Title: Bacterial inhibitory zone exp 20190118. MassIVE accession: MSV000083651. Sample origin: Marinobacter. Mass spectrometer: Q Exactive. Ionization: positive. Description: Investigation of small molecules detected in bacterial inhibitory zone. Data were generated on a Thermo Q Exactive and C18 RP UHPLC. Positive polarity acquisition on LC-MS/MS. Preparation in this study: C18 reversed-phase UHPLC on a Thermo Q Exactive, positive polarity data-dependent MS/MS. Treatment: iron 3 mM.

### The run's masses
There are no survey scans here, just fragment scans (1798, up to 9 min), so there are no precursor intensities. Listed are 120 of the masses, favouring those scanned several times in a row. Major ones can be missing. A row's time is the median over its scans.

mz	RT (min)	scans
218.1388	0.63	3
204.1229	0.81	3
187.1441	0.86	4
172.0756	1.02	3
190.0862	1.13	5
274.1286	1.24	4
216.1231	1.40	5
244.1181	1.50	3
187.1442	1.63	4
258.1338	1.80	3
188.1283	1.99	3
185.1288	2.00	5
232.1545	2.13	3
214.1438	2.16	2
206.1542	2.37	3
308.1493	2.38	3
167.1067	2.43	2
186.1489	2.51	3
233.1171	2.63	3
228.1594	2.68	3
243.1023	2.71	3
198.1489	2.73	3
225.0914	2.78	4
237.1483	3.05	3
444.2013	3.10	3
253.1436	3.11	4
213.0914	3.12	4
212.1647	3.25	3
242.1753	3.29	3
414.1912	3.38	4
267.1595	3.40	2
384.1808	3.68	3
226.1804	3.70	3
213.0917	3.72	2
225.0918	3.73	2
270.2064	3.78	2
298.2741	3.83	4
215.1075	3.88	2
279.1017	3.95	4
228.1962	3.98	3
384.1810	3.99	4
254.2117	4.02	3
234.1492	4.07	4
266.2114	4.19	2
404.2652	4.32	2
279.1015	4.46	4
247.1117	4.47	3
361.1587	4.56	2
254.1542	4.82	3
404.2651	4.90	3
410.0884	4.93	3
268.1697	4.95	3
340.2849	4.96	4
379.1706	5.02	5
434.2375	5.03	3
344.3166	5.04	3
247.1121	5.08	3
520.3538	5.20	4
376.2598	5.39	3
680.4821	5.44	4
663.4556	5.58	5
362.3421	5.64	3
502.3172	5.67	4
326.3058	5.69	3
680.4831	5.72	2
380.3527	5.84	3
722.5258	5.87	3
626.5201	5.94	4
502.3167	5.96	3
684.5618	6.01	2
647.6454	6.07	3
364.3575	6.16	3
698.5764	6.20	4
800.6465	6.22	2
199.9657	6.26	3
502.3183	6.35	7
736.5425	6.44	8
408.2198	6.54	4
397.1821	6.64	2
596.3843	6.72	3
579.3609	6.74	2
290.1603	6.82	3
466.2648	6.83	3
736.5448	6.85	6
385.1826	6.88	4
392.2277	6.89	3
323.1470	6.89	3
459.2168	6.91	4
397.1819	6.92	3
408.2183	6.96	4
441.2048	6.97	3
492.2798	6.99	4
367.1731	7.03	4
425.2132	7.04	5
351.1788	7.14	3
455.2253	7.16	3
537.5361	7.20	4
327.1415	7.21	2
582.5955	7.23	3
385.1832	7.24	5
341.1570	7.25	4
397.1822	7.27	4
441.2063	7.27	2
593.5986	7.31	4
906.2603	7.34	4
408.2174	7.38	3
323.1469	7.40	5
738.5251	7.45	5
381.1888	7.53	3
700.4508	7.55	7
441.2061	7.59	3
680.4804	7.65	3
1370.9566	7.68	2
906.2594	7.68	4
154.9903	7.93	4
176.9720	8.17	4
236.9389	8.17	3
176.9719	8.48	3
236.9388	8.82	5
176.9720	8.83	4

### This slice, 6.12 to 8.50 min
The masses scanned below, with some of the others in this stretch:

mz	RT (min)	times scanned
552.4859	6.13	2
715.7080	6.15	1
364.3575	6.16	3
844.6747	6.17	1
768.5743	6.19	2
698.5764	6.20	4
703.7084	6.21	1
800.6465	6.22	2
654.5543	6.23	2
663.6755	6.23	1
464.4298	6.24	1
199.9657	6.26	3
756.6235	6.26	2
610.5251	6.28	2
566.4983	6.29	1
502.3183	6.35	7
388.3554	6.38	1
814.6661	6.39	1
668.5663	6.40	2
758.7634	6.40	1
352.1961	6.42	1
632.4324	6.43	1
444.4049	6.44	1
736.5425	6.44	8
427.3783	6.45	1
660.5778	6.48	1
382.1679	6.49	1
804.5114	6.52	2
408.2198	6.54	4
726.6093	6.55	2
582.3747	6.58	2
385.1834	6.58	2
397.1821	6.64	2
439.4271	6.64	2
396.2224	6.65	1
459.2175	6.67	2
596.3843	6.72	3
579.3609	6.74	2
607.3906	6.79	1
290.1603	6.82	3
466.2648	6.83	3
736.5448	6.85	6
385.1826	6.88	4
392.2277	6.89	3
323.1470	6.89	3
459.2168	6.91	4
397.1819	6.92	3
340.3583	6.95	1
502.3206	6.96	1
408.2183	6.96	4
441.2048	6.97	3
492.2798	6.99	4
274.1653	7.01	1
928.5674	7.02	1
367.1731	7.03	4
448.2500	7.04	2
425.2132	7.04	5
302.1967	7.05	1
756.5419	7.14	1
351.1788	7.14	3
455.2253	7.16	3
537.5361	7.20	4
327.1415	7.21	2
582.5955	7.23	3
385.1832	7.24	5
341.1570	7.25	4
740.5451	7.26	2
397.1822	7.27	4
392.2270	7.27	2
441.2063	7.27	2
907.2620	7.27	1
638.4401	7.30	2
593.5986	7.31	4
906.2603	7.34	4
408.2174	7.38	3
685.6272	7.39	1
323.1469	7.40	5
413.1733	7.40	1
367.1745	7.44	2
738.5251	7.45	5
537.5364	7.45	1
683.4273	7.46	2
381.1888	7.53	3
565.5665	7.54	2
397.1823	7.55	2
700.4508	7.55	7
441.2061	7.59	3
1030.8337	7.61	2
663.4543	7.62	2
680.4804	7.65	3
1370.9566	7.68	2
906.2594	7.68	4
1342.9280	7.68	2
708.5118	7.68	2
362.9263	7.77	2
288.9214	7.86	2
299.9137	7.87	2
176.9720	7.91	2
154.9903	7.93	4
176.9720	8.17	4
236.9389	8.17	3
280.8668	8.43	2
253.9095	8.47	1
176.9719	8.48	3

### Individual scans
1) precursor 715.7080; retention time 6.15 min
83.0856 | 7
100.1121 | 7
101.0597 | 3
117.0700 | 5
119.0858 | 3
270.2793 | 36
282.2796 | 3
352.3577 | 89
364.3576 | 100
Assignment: Candidate ion formulas, none certain: C47H91N2O2+ 0.58. Under C47H91N2O2+: fragments: 364.3576 C24H46NO+, 352.3577 C23H46NO+, 270.2793 C17H36NO+, 117.0700 C9H9+, 100.1121 C6H14N+, 83.0856 C6H11+.

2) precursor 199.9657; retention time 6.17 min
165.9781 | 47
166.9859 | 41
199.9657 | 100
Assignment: Likely formula C7H5NS3 ([M+H]+, ion C7H6NS3+). Confidence 0.95.
Peaks:
  165.9781 C7H4NS2+ loss of H2S
  166.9859 C7H5NS2+•
  199.9657 C7H6NS3+ (precursor)
Possible structures for C7H5NS3 [M+H]+ (probability):
  2-(disulfanyl)-1,3-benzothiazole, SSc1nc2ccccc2s1 (0.31)
  something else (0.69)

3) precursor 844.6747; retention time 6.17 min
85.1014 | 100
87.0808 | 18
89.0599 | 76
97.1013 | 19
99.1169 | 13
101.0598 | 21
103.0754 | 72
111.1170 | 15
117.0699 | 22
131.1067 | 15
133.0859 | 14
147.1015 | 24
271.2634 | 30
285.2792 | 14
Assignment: Likely formula C44H90O13 ([M+NH4]+, ion C44H94NO13+). Confidence 0.97. Likely class: Organooxygen compounds.
Peaks:
  85.1014 C6H13+
  87.0808 C5H11O+
  97.1013 C7H13+
  99.1169 C7H15+
  101.0598 C5H9O2+
  103.0754 C5H11O2+
  111.1170 C8H15+
  117.0699 C9H9+
  131.1067 C7H15O2+
  147.1015 C7H15O3+
  271.2634 C17H35O2+
  285.2792 C18H37O2+

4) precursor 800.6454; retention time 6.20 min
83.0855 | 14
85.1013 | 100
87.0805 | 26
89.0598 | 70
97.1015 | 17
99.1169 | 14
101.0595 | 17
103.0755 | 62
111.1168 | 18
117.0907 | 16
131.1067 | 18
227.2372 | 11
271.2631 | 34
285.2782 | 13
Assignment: Likely formula C42H86O12 ([M+NH4]+, ion C42H90NO12+). Confidence 0.97. Likely class: Organooxygen compounds.
Peaks:
  83.0855 C6H11+
  85.1013 C6H13+
  87.0805 C5H11O+
  97.1015 C7H13+
  99.1169 C7H15+
  101.0595 C5H9O2+
  103.0755 C5H11O2+
  111.1168 C8H15+
  117.0907 C6H13O2+
  131.1067 C7H15O2+
  227.2372 C15H31O+
  271.2631 C17H35O2+
  285.2782 C18H37O2+

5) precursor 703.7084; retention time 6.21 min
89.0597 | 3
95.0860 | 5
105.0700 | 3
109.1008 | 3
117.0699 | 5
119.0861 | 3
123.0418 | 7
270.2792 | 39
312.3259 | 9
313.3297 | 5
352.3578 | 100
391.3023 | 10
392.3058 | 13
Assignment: Possibly a dimer of the ion at 352.3578. Fragments with one fitting formula: 95.0860 C7H11+. Candidate ion formulas, none certain: C46H91N2O2+ 0.14.

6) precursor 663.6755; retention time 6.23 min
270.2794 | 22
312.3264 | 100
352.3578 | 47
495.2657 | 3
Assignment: Likely formula C43H86N2O2 ([M+H]+, ion C43H87N2O2+). Confidence 0.71.
Peaks:
  270.2794 C17H36NO+
  312.3264 C20H42NO+
  352.3578 C23H46NO+
Possible structures for C43H86N2O2 [M+H]+ (probability):
  N-[1-(icosanoylamino)propyl]icosanamide, CCCCCCCCCCCCCCCCCCCC(=O)NC(CC)NC(=O)CCCCCCCCCCCCCCCCCCC (0.42)
  something else (0.58)

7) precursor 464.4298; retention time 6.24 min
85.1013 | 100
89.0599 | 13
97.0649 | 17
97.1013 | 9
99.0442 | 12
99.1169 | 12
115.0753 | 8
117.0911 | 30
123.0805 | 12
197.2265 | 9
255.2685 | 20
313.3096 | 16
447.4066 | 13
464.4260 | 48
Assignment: Likely formula C26H54O5 ([M+NH4]+, ion C26H58NO5+). Confidence 0.93. Likely class: Organooxygen compounds.
Peaks:
  85.1013 C6H13+
  97.0649 C6H9O+
  97.1013 C7H13+
  99.0442 C5H7O2+
  99.1169 C7H15+
  115.0753 C6H11O2+
  117.0911 C6H13O2+
  197.2265 C14H29+
  255.2685 C17H35O+
  447.4066 C26H55O5+ loss of NH3
  464.4260 C26H58NO5+ (precursor)
Possible structures for C26H54O5 [M+NH4]+ (probability):
  CCCCCCCCCCCCCCOCC(C)OCC(C)OCC(C)OCC(C)O (in silico) (0.19)
  something else (0.81)

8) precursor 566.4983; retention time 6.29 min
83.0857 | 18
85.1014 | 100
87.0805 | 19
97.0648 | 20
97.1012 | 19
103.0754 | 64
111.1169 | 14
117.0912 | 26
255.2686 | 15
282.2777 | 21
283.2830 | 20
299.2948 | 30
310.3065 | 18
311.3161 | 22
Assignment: The ion is C31H68NO7+. Confidence 0.98. Likely class: Organooxygen compounds.
Peaks:
  83.0857 C6H11+
  85.1014 C6H13+
  87.0805 C5H11O+
  97.0648 C6H9O+
  97.1012 C7H13+
  103.0754 C5H11O2+
  111.1169 C8H15+
  117.0912 C6H13O2+
  255.2686 C17H35O+
  282.2777 C18H36NO+
  299.2948 C19H39O2+

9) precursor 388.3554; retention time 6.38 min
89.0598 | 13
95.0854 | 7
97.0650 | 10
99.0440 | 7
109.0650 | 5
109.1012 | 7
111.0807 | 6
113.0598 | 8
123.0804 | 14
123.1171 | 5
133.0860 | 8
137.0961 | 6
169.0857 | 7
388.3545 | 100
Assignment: Fragments with one fitting formula: 133.0860 C6H13O3+, 123.1171 C9H15+, 111.0807 C7H11O+, 109.1012 C8H13+, 109.0650 C7H9O+, 97.0650 C6H9O+, 95.0854 C7H11+, 89.0598 C4H9O2+. Commonly read as 133.0860 (polyethylene glycol unit), 89.0598 (polyethylene glycol unit), though other structures fit.

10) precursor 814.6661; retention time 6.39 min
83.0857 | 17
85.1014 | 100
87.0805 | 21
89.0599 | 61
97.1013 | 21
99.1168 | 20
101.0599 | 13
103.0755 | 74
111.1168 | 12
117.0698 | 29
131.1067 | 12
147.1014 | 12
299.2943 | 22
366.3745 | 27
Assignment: The ion is C43H92NO12+. Confidence 0.97. Likely class: Organooxygen compounds.
Peaks:
  83.0857 C6H11+
  85.1014 C6H13+
  87.0805 C5H11O+
  97.1013 C7H13+
  99.1168 C7H15+
  101.0599 C5H9O2+
  103.0755 C5H11O2+
  111.1168 C8H15+
  117.0698 C9H9+
  131.1067 C7H15O2+
  147.1014 C7H15O3+
  299.2943 C19H39O2+
  366.3745 C24H48NO+

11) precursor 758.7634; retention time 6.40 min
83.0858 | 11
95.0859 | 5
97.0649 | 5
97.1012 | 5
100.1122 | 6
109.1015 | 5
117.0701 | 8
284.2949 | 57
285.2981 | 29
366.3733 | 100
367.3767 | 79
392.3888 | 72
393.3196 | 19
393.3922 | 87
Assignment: Fragments with one fitting formula: 117.0701 C9H9+, 100.1122 C6H14N+, 97.1012 C7H13+, 97.0649 C6H9O+, 83.0858 C6H11+.

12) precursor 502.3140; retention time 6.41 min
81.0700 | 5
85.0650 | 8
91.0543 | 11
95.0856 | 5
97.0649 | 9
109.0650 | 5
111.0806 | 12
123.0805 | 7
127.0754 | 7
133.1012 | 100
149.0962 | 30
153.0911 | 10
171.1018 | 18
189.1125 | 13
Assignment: Likely CCCc1ccc(C2OC(C(O)CO)C3OC(c4ccc(CCC)cc4)OC(CCC)C3O2)cc1 (C29H40O6, [M+NH4]+). Confidence 0.79. Likely class: Benzene and substituted derivatives.
Peaks:
  81.0700 C6H9+
  85.0650 C5H9O+
  91.0543 C7H7+ benzyl/tropylium
  95.0856 C7H11+
  97.0649 C6H9O+
  109.0650 C7H9O+
  111.0806 C7H11O+
  127.0754 C7H11O2+
  133.1012 C10H13+
  149.0962 C10H13O+
  153.0911 C9H13O2+
  171.1018 C9H15O3+
  189.1125 C9H17O4+
Possible structures for C29H40O6 [M+NH4]+ (probability):
  CCCc1ccc(C2OC(C(O)CO)C3OC(c4ccc(CCC)cc4)OC(CCC)C3O2)cc1 (0.79)
  something else (0.21)

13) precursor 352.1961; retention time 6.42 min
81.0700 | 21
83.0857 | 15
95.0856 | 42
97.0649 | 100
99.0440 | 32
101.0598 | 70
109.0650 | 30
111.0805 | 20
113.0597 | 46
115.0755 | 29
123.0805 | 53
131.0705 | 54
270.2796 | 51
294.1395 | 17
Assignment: Likely formula C15H26O8 ([M+NH4]+, ion C15H30NO8+). Confidence 0.87.
Peaks:
  81.0700 C6H9+
  83.0857 C6H11+
  95.0856 C7H11+
  97.0649 C6H9O+
  99.0440 C5H7O2+
  101.0598 C5H9O2+
  109.0650 C7H9O+
  111.0805 C7H11O+
  113.0597 C6H9O2+
  115.0755 C6H11O2+
  131.0705 C6H11O3+

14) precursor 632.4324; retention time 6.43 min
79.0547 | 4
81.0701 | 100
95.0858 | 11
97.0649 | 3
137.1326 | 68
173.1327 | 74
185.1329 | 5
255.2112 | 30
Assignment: Fragments with one fitting formula: 173.1327 C13H17+, 137.1326 C10H17+, 95.0858 C7H11+, 81.0701 C6H9+. Candidate ion formulas, none certain: C40H58NO5+ 0.33.

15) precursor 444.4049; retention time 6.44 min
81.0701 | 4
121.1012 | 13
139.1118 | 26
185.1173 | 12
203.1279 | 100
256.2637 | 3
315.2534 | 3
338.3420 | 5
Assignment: Likely formula C26H50O4 ([M+NH4]+, ion C26H54NO4+). Confidence 0.97. Likely class: Fatty Acyls.
Peaks:
  81.0701 C6H9+
  121.1012 C9H13+
  139.1118 C9H15O+
  185.1173 C10H17O3+
  203.1279 C10H19O4+
  338.3420 C22H44NO+ loss of C4H10O3
Possible structures for C26H50O4 [M+NH4]+ (probability):
  Dioctyl sebacate, CCCCCCCCOC(=O)CCCCCCCCC(=O)OCCCCCCCC (0.27)
  dioctan-3-yl decanedioate, CCCCCC(CC)OC(=O)CCCCCCCCC(=O)OC(CC)CCCCC (0.06)
  10-O-octan-3-yl 1-O-octyl decanedioate, CCCCCCCCOC(=O)CCCCCCCCC(=O)OC(CC)CCCCC (0.05)
  bis (2ethylhexyl) sebacate, CCCCC(CC)COC(=O)CCCCCCCCC(=O)OCC(CC)CCCC (0.05)
  dioctan-2-yl decanedioate, CCCCCCC(C)OC(=O)CCCCCCCCC(=O)OC(C)CCCCCC (0.04)
  something else (0.53)

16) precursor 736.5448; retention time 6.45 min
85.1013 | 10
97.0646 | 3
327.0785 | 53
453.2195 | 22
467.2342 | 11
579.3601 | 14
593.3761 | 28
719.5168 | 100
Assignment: Losses from the precursor: NH3 to 719.5168. Fragments with one fitting formula: 85.1013 C6H13+. Candidate ion formulas, none certain: C39H75N3NaO8+ 0.21; C45H74N3O3S+ 0.10.

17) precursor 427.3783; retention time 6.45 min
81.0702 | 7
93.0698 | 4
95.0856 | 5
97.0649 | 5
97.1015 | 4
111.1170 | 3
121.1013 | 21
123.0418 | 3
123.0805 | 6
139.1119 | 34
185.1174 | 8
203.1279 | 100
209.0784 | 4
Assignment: Elutes with scan 15, and together they fit one molecule, C26H50O4, as [M+NH4]+ there and [M+H]+ here. That would make the ion C26H51O4+.
Peaks:
  81.0702 C6H9+
  95.0856 C7H11+
  97.0649 C6H9O+
  97.1015 C7H13+
  121.1013 C9H13+
  139.1119 C9H15O+
  185.1174 C10H17O3+
  203.1279 C10H19O4+
Possible structures for C26H50O4 [M+H]+ (probability):
  bis (2ethylhexyl) sebacate, CCCCC(CC)COC(=O)CCCCCCCCC(=O)OCC(CC)CCCC (0.23)
  Dioctyl sebacate, CCCCCCCCOC(=O)CCCCCCCCC(=O)OCCCCCCCC (0.09)
  10-O-(2-ethylhexyl) 1-O-octyl decanedioate, CCCCCCCCOC(=O)CCCCCCCCC(=O)OCC(CC)CCCC (0.05)
  bis(6-methylheptyl) decanedioate, CC(C)CCCCCOC(=O)CCCCCCCCC(=O)OCCCCCC(C)C (0.04)
  something else (0.59)

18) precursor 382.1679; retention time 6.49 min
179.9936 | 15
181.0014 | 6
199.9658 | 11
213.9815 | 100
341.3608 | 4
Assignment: Candidate ion formulas, none certain: C19H28NO5S+ 0.77. Top candidate: [M+H]+ of C19H27NO5S.

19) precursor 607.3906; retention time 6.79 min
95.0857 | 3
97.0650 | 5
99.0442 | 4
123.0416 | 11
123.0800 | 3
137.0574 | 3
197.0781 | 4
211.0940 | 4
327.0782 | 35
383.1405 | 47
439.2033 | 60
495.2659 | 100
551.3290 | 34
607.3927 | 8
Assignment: Likely formula C38H55O4P ([M+H]+, ion C38H56O4P+). Confidence 0.94. Likely class: Organic phosphoric acids and derivatives.
Peaks:
  97.0650 C6H9O+
  327.0782 C18H16O4P+
  383.1405 C22H24O4P+
  439.2033 C26H32O4P+ loss of C12H24
  495.2659 C30H40O4P+ loss of C8H16
  551.3290 C34H48O4P+ loss of C4H8
  607.3927 C38H56O4P+ (precursor)
Possible structures for C38H55O4P [M+H]+ (probability):
  CC(C)(C)c1ccc(OP(=O)(Oc2ccc(C(C)(C)C)cc2C(C)(C)C)Oc2ccc(C(C)(C)C)cc2C(C)(C)C)cc1 (in silico) (0.15)
  (2-tert-butylphenyl) bis(2,4-ditert-butylphenyl) phosphate, CC(C)(C)c1ccc(OP(=O)(Oc2ccccc2C(C)(C)C)Oc2ccc(C(C)(C)C)cc2C(C)(C)C)c(C(C)(C)C)c1 (0.14)
  something else (0.71)

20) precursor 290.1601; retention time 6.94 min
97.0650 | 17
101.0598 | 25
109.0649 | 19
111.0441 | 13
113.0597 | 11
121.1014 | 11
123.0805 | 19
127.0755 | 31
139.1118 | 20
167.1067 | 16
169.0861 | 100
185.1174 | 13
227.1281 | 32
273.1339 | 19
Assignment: The ion is C13H24NO6+. Confidence 0.99.
Peaks:
  97.0650 C6H9O+ loss of C7H15NO5
  101.0598 C5H9O2+ loss of C8H15NO4
  109.0649 C7H9O+ loss of C6H15NO5
  111.0441 C6H7O2+ loss of C7H17NO4
  113.0597 C6H9O2+ loss of C7H15NO4
  121.1014 C9H13+ loss of C4H11NO6
  127.0755 C7H11O2+ loss of C6H13NO4
  139.1118 C9H15O+ loss of C4H9NO5
  167.1067 C10H15O2+ loss of C3H9NO4
  169.0861 C9H13O3+ loss of C4H11NO3
  185.1174 C10H17O3+ loss of C3H7NO3
  227.1281 C12H19O4+ loss of CH5NO2
  273.1339 C13H21O6+ loss of NH3

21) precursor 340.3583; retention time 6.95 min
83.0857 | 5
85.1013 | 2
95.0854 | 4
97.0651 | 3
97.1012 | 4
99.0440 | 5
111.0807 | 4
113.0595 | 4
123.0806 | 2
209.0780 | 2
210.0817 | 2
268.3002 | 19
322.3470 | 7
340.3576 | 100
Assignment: The ion is C22H46NO+. Confidence 0.95.
Peaks:
  83.0857 C6H11+
  85.1013 C6H13+
  95.0854 C7H11+
  97.0651 C6H9O+
  97.1012 C7H13+
  111.0807 C7H11O+
  268.3002 C18H38N+ loss of C4H8O
  322.3470 C22H44N+ loss of H2O
  340.3576 C22H46NO+ (precursor)

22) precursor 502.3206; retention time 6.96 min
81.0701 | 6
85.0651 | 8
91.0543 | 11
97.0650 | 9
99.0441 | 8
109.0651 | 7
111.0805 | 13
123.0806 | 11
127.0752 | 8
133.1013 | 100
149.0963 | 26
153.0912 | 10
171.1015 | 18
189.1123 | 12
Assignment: Candidate ion formulas, none certain: C26H48NO6S+ 0.71. Under C26H48NO6S+: assigned ions: 189.1123 C9H17O4+, 171.1015 C9H15O3+, 153.0912 C9H13O2+, 149.0963 C10H13O+, 133.1013 C10H13+, 127.0752 C7H11O2+, 111.0805 C7H11O+, 109.0651 C7H9O+, 99.0441 C5H7O2+, 97.0650 C6H9O+, 91.0543 C7H7+, 85.0651 C5H9O+, 81.0701 C6H9+.

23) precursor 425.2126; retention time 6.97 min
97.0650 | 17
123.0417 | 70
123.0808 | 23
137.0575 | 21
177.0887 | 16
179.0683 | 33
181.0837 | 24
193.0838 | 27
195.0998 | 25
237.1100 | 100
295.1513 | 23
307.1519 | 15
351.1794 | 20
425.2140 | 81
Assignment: Likely formula C20H34O8 ([M+Na]+, ion C20H34NaO8+). Confidence 0.90.
Peaks:
  97.0650 C6H9O+
  123.0417 C5H8NaO2+
  137.0575 C6H10NaO2+
  177.0887 C9H14NaO2+
  179.0683 C8H12NaO3+
  181.0837 C8H14NaO3+
  193.0838 C9H14NaO3+
  195.0998 C9H16NaO3+
  237.1100 C11H18NaO4+ loss of C9H16O4
  295.1513 C14H24NaO5+ loss of C6H10O3
  307.1519 C15H24NaO5+ loss of C5H10O3
  425.2140 C20H34NaO8+ (precursor)

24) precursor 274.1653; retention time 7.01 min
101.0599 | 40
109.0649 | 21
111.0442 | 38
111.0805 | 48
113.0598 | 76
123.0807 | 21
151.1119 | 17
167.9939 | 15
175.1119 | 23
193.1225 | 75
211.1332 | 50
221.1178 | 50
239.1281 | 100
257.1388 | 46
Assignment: The ion is C13H24NO5+. Confidence 1.00.
Peaks:
  101.0599 C5H9O2+ loss of C8H15NO3
  109.0649 C7H9O+ loss of C6H15NO4
  111.0442 C6H7O2+ loss of C7H17NO3
  111.0805 C7H11O+ loss of C6H13NO4
  113.0598 C6H9O2+ loss of C7H15NO3
  151.1119 C10H15O+ loss of C3H9NO4
  175.1119 C12H15O+
  193.1225 C12H17O2+
  211.1332 C12H19O3+ loss of CH5NO2
  221.1178 C13H17O3+ loss of 2 H2O + NH3
  239.1281 C13H19O4+ loss of H2O + NH3
  257.1388 C13H21O5+ loss of NH3

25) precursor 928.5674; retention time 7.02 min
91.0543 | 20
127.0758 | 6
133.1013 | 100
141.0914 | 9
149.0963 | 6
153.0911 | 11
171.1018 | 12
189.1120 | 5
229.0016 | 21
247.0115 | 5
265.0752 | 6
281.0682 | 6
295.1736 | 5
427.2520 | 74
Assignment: Fragments with one fitting formula: 171.1018 C9H15O3+, 149.0963 C10H13O+, 141.0914 C8H13O2+, 133.1013 C10H13+, 127.0758 C7H11O2+, 91.0543 C7H7+. Commonly read as 91.0543 (benzyl or tropylium), though other structures fit.

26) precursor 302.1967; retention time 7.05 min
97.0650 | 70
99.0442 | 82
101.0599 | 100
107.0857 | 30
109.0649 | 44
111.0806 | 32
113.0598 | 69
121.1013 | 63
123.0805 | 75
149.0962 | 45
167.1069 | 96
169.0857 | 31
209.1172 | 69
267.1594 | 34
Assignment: The ion is C15H28NO5+. Confidence 1.00.
Peaks:
  97.0650 C6H9O+
  99.0442 C5H7O2+
  101.0599 C5H9O2+
  107.0857 C8H11+ loss of C7H17NO5
  109.0649 C7H9O+ loss of C8H19NO4
  111.0806 C7H11O+ loss of C8H17NO4
  113.0598 C6H9O2+ loss of C9H19NO3
  121.1013 C9H13+ loss of C6H15NO5
  149.0962 C10H13O+
  167.1069 C10H15O2+ loss of C5H13NO3
  169.0857 C9H13O3+ loss of C6H15NO2
  209.1172 C12H17O3+
  267.1594 C15H23O4+ loss of H2O + NH3

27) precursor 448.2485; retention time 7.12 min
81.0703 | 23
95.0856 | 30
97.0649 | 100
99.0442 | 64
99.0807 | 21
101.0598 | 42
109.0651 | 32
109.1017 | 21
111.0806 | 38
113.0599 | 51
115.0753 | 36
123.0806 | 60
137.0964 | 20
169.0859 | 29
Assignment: Candidate ion formulas, none certain: C28H34NO4+ 0.81. Top candidate: [M+H]+ of C28H33NO4. Under C28H34NO4+: fragment formulas: 169.0859 C9H13O3+, 137.0964 C9H13O+, 115.0753 C6H11O2+, 113.0599 C6H9O2+, 111.0806 C7H11O+, 109.1017 C8H13+, 109.0651 C7H9O+, 101.0598 C5H9O2+, 99.0807 C6H11O+, 99.0442 C5H7O2+, 97.0649 C6H9O+, 95.0856 C7H11+, 81.0703 C6H9+.

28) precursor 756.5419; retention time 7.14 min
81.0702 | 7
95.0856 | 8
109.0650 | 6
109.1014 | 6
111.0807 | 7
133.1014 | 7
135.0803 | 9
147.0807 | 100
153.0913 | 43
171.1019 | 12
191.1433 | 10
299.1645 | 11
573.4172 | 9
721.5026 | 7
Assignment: Likely formula C45H70O8 ([M+NH4]+, ion C45H74NO8+). Confidence 0.83.
Peaks:
  81.0702 C6H9+
  95.0856 C7H11+
  109.0650 C7H9O+
  109.1014 C8H13+
  111.0807 C7H11O+
  133.1014 C10H13+
  135.0803 C9H11O+
  147.0807 C10H11O+
  153.0913 C9H13O2+
  171.1019 C9H15O3+
  191.1433 C13H19O+
  299.1645 C19H23O3+
  573.4172 C35H57O6+ loss of C10H17NO2
  721.5026 C45H69O7+ loss of H2O + NH3

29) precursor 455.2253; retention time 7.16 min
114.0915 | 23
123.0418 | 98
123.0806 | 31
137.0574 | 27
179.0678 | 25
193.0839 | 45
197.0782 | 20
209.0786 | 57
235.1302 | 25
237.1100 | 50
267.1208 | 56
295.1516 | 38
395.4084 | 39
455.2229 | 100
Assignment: Likely formula C21H36O9 ([M+Na]+, ion C21H36NaO9+). Confidence 0.89.
Peaks:
  123.0418 C5H8NaO2+
  137.0574 C6H10NaO2+
  179.0678 C8H12NaO3+
  193.0839 C9H14NaO3+
  197.0782 C8H14NaO4+
  209.0786 C9H14NaO4+
  235.1302 C12H20NaO3+
  237.1100 C11H18NaO4+
  267.1208 C12H20NaO5+ loss of C9H16O4
  295.1516 C14H24NaO5+ loss of C7H12O4
  455.2229 C21H36NaO9+ (precursor)

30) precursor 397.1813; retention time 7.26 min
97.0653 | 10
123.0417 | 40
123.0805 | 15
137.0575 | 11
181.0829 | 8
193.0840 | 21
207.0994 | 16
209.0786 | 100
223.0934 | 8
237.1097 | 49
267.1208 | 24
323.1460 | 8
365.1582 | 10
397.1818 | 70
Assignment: Likely formula C18H30O8 ([M+Na]+, ion C18H30NaO8+). Confidence 0.90.
Peaks:
  97.0653 C6H9O+
  123.0417 C5H8NaO2+
  137.0575 C6H10NaO2+
  181.0829 C8H14NaO3+
  193.0840 C9H14NaO3+
  207.0994 C10H16NaO3+ loss of C8H14O5
  209.0786 C9H14NaO4+ loss of C9H16O4
  223.0934 C10H16NaO4+ loss of C8H14O4
  237.1097 C11H18NaO4+ loss of C7H12O4
  267.1208 C12H20NaO5+ loss of C6H10O3
  323.1460 C15H24NaO6+ loss of C3H6O2
  365.1582 C17H26NaO7+ loss of CH4O
  397.1818 C18H30NaO8+ (precursor)

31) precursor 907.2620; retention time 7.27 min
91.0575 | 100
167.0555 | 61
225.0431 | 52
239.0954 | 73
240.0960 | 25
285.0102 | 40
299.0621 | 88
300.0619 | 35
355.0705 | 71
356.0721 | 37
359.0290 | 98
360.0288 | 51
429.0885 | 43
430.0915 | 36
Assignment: Likely siloxane background ion. Confidence 0.95.

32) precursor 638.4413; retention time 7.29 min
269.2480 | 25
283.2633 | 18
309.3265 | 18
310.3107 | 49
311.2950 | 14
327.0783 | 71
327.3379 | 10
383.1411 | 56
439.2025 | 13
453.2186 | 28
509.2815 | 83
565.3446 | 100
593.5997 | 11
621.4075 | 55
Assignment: No confident match or formula.

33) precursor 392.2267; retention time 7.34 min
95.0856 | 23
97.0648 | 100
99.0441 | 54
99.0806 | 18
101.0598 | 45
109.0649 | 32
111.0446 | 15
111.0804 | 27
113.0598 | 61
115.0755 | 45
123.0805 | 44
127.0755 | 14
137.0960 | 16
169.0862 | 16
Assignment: Elutes with scan 30, and together they fit one molecule, C18H30O8, as [M+Na]+ there and [M+NH4]+ here. The ion is then C18H34NO8+.
Peaks:
  95.0856 C7H11+
  97.0648 C6H9O+
  99.0441 C5H7O2+
  99.0806 C6H11O+
  101.0598 C5H9O2+
  109.0649 C7H9O+
  111.0446 C6H7O2+
  111.0804 C7H11O+
  113.0598 C6H9O2+
  115.0755 C6H11O2+
  127.0755 C7H11O2+
  137.0960 C9H13O+
  169.0862 C9H13O3+
Possible structures for C18H30O8 [M+NH4]+ (probability):
  CC(OCC1CO1)C(OCC1CO1)C(OCC1CO1)C(C)OCC1CO1 (0.07)
  C(OCC(COCC1CO1)C(COCC1CO1)COCC1CO1)C1CO1 (0.04)
  something else (0.89)

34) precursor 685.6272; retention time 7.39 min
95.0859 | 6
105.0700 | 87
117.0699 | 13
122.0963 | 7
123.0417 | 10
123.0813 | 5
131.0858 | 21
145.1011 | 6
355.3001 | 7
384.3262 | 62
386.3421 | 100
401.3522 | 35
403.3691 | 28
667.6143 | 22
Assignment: Likely formula C44H80N2O3 ([M+H]+, ion C44H81N2O3+). Confidence 0.81. Likely class: Fatty Acyls.
Peaks:
  95.0859 C7H11+
  105.0700 C8H9+
  117.0699 C9H9+
  122.0963 C8H12N+
  131.0858 C10H11+
  145.1011 C11H13+
  355.3001 C25H39O+
  384.3262 C26H42NO+
  386.3421 C26H44NO+
  401.3522 C26H45N2O+
  403.3691 C26H47N2O+
  667.6143 C44H79N2O2+ loss of H2O

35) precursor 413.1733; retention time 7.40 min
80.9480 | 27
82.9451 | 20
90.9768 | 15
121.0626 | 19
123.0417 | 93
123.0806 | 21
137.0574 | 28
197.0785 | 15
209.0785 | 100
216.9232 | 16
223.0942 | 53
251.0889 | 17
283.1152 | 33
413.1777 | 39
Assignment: Unassigned.

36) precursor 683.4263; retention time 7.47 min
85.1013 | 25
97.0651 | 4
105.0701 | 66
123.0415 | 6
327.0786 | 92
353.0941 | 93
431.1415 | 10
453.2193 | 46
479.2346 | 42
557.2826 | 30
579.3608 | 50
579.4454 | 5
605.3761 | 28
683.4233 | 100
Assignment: Fragments with one fitting formula: 105.0701 C8H9+, 85.1013 C6H13+.

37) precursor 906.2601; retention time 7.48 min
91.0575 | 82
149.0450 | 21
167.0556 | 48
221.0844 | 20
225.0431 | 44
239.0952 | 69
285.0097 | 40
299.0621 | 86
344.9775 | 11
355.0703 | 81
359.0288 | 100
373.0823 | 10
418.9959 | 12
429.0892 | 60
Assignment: Likely siloxane background ion. Confidence 0.95.

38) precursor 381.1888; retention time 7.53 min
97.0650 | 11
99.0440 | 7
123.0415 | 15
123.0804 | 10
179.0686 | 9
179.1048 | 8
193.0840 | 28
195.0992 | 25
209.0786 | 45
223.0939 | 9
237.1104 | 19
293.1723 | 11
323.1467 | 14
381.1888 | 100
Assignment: Likely formula C18H30O7 ([M+Na]+, ion C18H30NaO7+). Confidence 0.93.
Peaks:
  97.0650 C6H9O+
  99.0440 C5H7O2+
  123.0415 C5H8NaO2+
  179.0686 C8H12NaO3+
  179.1048 C9H16NaO2+
  193.0840 C9H14NaO3+ loss of C9H16O4
  195.0992 C9H16NaO3+ loss of C9H14O4
  209.0786 C9H14NaO4+ loss of C9H16O3
  223.0939 C10H16NaO4+ loss of C8H14O3
  237.1104 C11H18NaO4+ loss of C7H12O3
  293.1723 C15H26NaO4+ loss of C3H4O3
  323.1467 C15H24NaO6+ loss of C3H6O
  381.1888 C18H30NaO7+ (precursor)

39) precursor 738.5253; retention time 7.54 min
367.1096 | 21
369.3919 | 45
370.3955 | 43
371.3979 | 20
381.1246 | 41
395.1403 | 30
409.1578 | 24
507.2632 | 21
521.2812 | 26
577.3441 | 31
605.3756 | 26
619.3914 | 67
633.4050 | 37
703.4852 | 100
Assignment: No confident match or formula.

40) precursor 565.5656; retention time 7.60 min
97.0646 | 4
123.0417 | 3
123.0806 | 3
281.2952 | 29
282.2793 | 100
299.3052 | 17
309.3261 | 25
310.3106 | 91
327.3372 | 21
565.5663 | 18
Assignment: [M+H]+ of C36H72N2O2; probably N-[2-(hexadecanoylamino)ethyl]octadecanamide, CCCCCCCCCCCCCCCCCC(=O)NCCNC(=O)CCCCCCCCCCCCCCC or a near isomer. Confidence 0.73. Likely class: Fatty Acyls.
Peaks:
  281.2952 C18H37N2+
  282.2793 C18H36NO+
  299.3052 C18H39N2O+
  309.3261 C20H41N2+
  310.3106 C20H40NO+
  327.3372 C20H43N2O+
  565.5663 C36H73N2O2+ (precursor)

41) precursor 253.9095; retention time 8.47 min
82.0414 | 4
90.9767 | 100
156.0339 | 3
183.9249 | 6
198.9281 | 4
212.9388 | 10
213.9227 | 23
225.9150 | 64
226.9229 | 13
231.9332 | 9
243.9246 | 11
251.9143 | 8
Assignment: Likely inorganic or metal-containing ion. Confidence 0.80.

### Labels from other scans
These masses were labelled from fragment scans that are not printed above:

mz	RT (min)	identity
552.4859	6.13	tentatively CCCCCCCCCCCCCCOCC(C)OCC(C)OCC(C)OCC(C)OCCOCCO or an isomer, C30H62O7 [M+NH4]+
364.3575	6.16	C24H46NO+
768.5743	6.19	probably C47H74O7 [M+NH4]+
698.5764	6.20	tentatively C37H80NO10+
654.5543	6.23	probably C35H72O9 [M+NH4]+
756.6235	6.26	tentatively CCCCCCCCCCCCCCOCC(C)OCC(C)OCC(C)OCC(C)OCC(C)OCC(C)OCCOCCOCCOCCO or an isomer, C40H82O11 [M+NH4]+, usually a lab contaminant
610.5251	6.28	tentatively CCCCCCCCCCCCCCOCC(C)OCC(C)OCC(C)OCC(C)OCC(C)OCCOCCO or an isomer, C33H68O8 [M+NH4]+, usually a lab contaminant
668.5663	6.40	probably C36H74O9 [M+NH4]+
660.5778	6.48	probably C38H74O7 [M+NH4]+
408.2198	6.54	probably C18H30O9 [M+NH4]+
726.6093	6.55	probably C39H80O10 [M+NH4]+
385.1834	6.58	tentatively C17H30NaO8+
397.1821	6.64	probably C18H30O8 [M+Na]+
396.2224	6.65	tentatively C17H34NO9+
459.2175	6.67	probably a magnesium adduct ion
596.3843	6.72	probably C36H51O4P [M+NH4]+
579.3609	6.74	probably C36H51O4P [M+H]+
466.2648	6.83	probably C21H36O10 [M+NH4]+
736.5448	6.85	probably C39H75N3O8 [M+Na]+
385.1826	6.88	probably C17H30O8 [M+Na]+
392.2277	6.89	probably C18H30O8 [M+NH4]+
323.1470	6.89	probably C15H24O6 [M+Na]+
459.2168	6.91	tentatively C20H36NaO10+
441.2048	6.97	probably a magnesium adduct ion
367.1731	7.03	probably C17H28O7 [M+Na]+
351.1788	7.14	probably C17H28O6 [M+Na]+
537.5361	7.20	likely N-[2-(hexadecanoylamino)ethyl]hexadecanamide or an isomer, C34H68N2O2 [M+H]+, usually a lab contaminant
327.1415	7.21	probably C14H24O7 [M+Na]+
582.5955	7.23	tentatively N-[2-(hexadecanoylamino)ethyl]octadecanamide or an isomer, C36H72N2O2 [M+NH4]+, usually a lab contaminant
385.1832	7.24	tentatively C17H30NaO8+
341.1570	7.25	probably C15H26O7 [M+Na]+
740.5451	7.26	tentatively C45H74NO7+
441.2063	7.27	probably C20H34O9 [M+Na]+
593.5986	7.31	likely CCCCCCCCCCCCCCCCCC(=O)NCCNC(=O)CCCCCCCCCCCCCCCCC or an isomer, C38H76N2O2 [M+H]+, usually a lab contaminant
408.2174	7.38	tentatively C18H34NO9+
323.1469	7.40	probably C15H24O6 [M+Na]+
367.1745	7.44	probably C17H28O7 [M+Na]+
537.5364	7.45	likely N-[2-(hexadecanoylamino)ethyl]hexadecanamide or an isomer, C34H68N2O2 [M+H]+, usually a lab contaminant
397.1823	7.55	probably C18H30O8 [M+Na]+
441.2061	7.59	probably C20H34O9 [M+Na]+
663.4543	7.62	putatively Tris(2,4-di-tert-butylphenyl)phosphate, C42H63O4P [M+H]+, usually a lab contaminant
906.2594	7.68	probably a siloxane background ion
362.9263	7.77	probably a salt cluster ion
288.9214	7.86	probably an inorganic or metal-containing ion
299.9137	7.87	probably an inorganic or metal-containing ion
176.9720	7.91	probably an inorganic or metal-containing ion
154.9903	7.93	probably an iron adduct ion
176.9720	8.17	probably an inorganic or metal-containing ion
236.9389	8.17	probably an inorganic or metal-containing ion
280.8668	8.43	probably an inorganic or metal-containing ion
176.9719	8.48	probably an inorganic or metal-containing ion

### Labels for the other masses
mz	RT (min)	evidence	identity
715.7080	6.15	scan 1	no label
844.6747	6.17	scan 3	probably C44H90O13 [M+NH4]+
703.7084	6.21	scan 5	no label
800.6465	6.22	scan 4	probably C42H86O12 [M+NH4]+
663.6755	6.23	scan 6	probably C43H86N2O2 [M+H]+
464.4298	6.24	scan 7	probably C26H54O5 [M+NH4]+
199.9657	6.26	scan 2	probably C7H5NS3 [M+H]+
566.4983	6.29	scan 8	C31H68NO7+
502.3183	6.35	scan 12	likely CCCc1ccc(C2OC(C(O)CO)C3OC(c4ccc(CCC)cc4)OC(CCC)C3O2)cc1, C29H40O6 [M+NH4]+
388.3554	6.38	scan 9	no label
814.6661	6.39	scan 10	C43H92NO12+
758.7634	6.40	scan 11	no label
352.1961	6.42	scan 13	probably C15H26O8 [M+NH4]+
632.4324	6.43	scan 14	no label
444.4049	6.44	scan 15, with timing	probably [M+NH4]+ of the molecule that gives 427.3783 (C26H50O4)
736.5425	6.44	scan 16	no label
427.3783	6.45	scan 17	probably C26H50O4 [M+H]+
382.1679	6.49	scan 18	no label
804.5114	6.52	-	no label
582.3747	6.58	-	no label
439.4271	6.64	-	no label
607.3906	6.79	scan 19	probably C38H55O4P [M+H]+
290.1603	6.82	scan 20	C13H24NO6+
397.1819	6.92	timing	probably [M+Na]+ of the molecule that gives 392.2277 (C18H30O8)
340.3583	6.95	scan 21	C22H46NO+
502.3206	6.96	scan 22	no label
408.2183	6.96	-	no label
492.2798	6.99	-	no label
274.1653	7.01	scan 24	C13H24NO5+
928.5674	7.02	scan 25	no label
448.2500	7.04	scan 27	no label
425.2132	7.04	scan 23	probably C20H34O8 [M+Na]+
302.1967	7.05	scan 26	C15H28NO5+
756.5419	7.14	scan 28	probably C45H70O8 [M+NH4]+
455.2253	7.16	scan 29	probably C21H36O9 [M+Na]+
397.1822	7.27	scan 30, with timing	probably [M+Na]+ of the molecule that gives 392.2270 (C18H30O8)
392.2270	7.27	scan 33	probably C18H30O8 [M+NH4]+
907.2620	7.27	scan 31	probably a siloxane background ion
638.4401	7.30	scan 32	no label
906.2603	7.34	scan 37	probably a siloxane background ion
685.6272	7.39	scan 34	probably C44H80N2O3 [M+H]+
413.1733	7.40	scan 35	no label
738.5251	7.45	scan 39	no label
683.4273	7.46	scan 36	no label
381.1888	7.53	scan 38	probably C18H30O7 [M+Na]+
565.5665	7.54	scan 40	likely N-[2-(hexadecanoylamino)ethyl]octadecanamide or an isomer, C36H72N2O2 [M+H]+, usually a lab contaminant
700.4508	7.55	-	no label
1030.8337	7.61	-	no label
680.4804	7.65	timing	probably [M+NH4]+ of the molecule that gives 663.4543 (putatively Tris(2,4-di-tert-butylphenyl)phosphate), usually a lab contaminant
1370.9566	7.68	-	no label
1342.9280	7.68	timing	probably [2M+NH4]+ of the molecule that gives 663.4543 (putatively Tris(2,4-di-tert-butylphenyl)phosphate), usually a lab contaminant
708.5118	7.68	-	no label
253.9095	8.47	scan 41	probably an inorganic or metal-containing ion

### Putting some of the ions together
- At 6.45 min, 2 masses probably come from one molecule, C26H50O4: 427.3783 [M+H]+ and 444.4049 [M+NH4]+.
- At 6.89 min, 2 masses probably come from one molecule, C18H30O8: 392.2277 [M+NH4]+ and 397.1819 [M+Na]+.
- At 7.27 min, 2 masses probably come from one molecule, C18H30O8: 392.2270 [M+NH4]+ and 397.1822 [M+Na]+.
- At 7.62 min, 3 masses probably come from one molecule, putatively Tris(2,4-di-tert-butylphenyl)phosphate (C42H63O4P), usually a lab contaminant: 663.4543 [M+H]+, 680.4804 [M+NH4]+ and 1342.9280 [2M+NH4]+.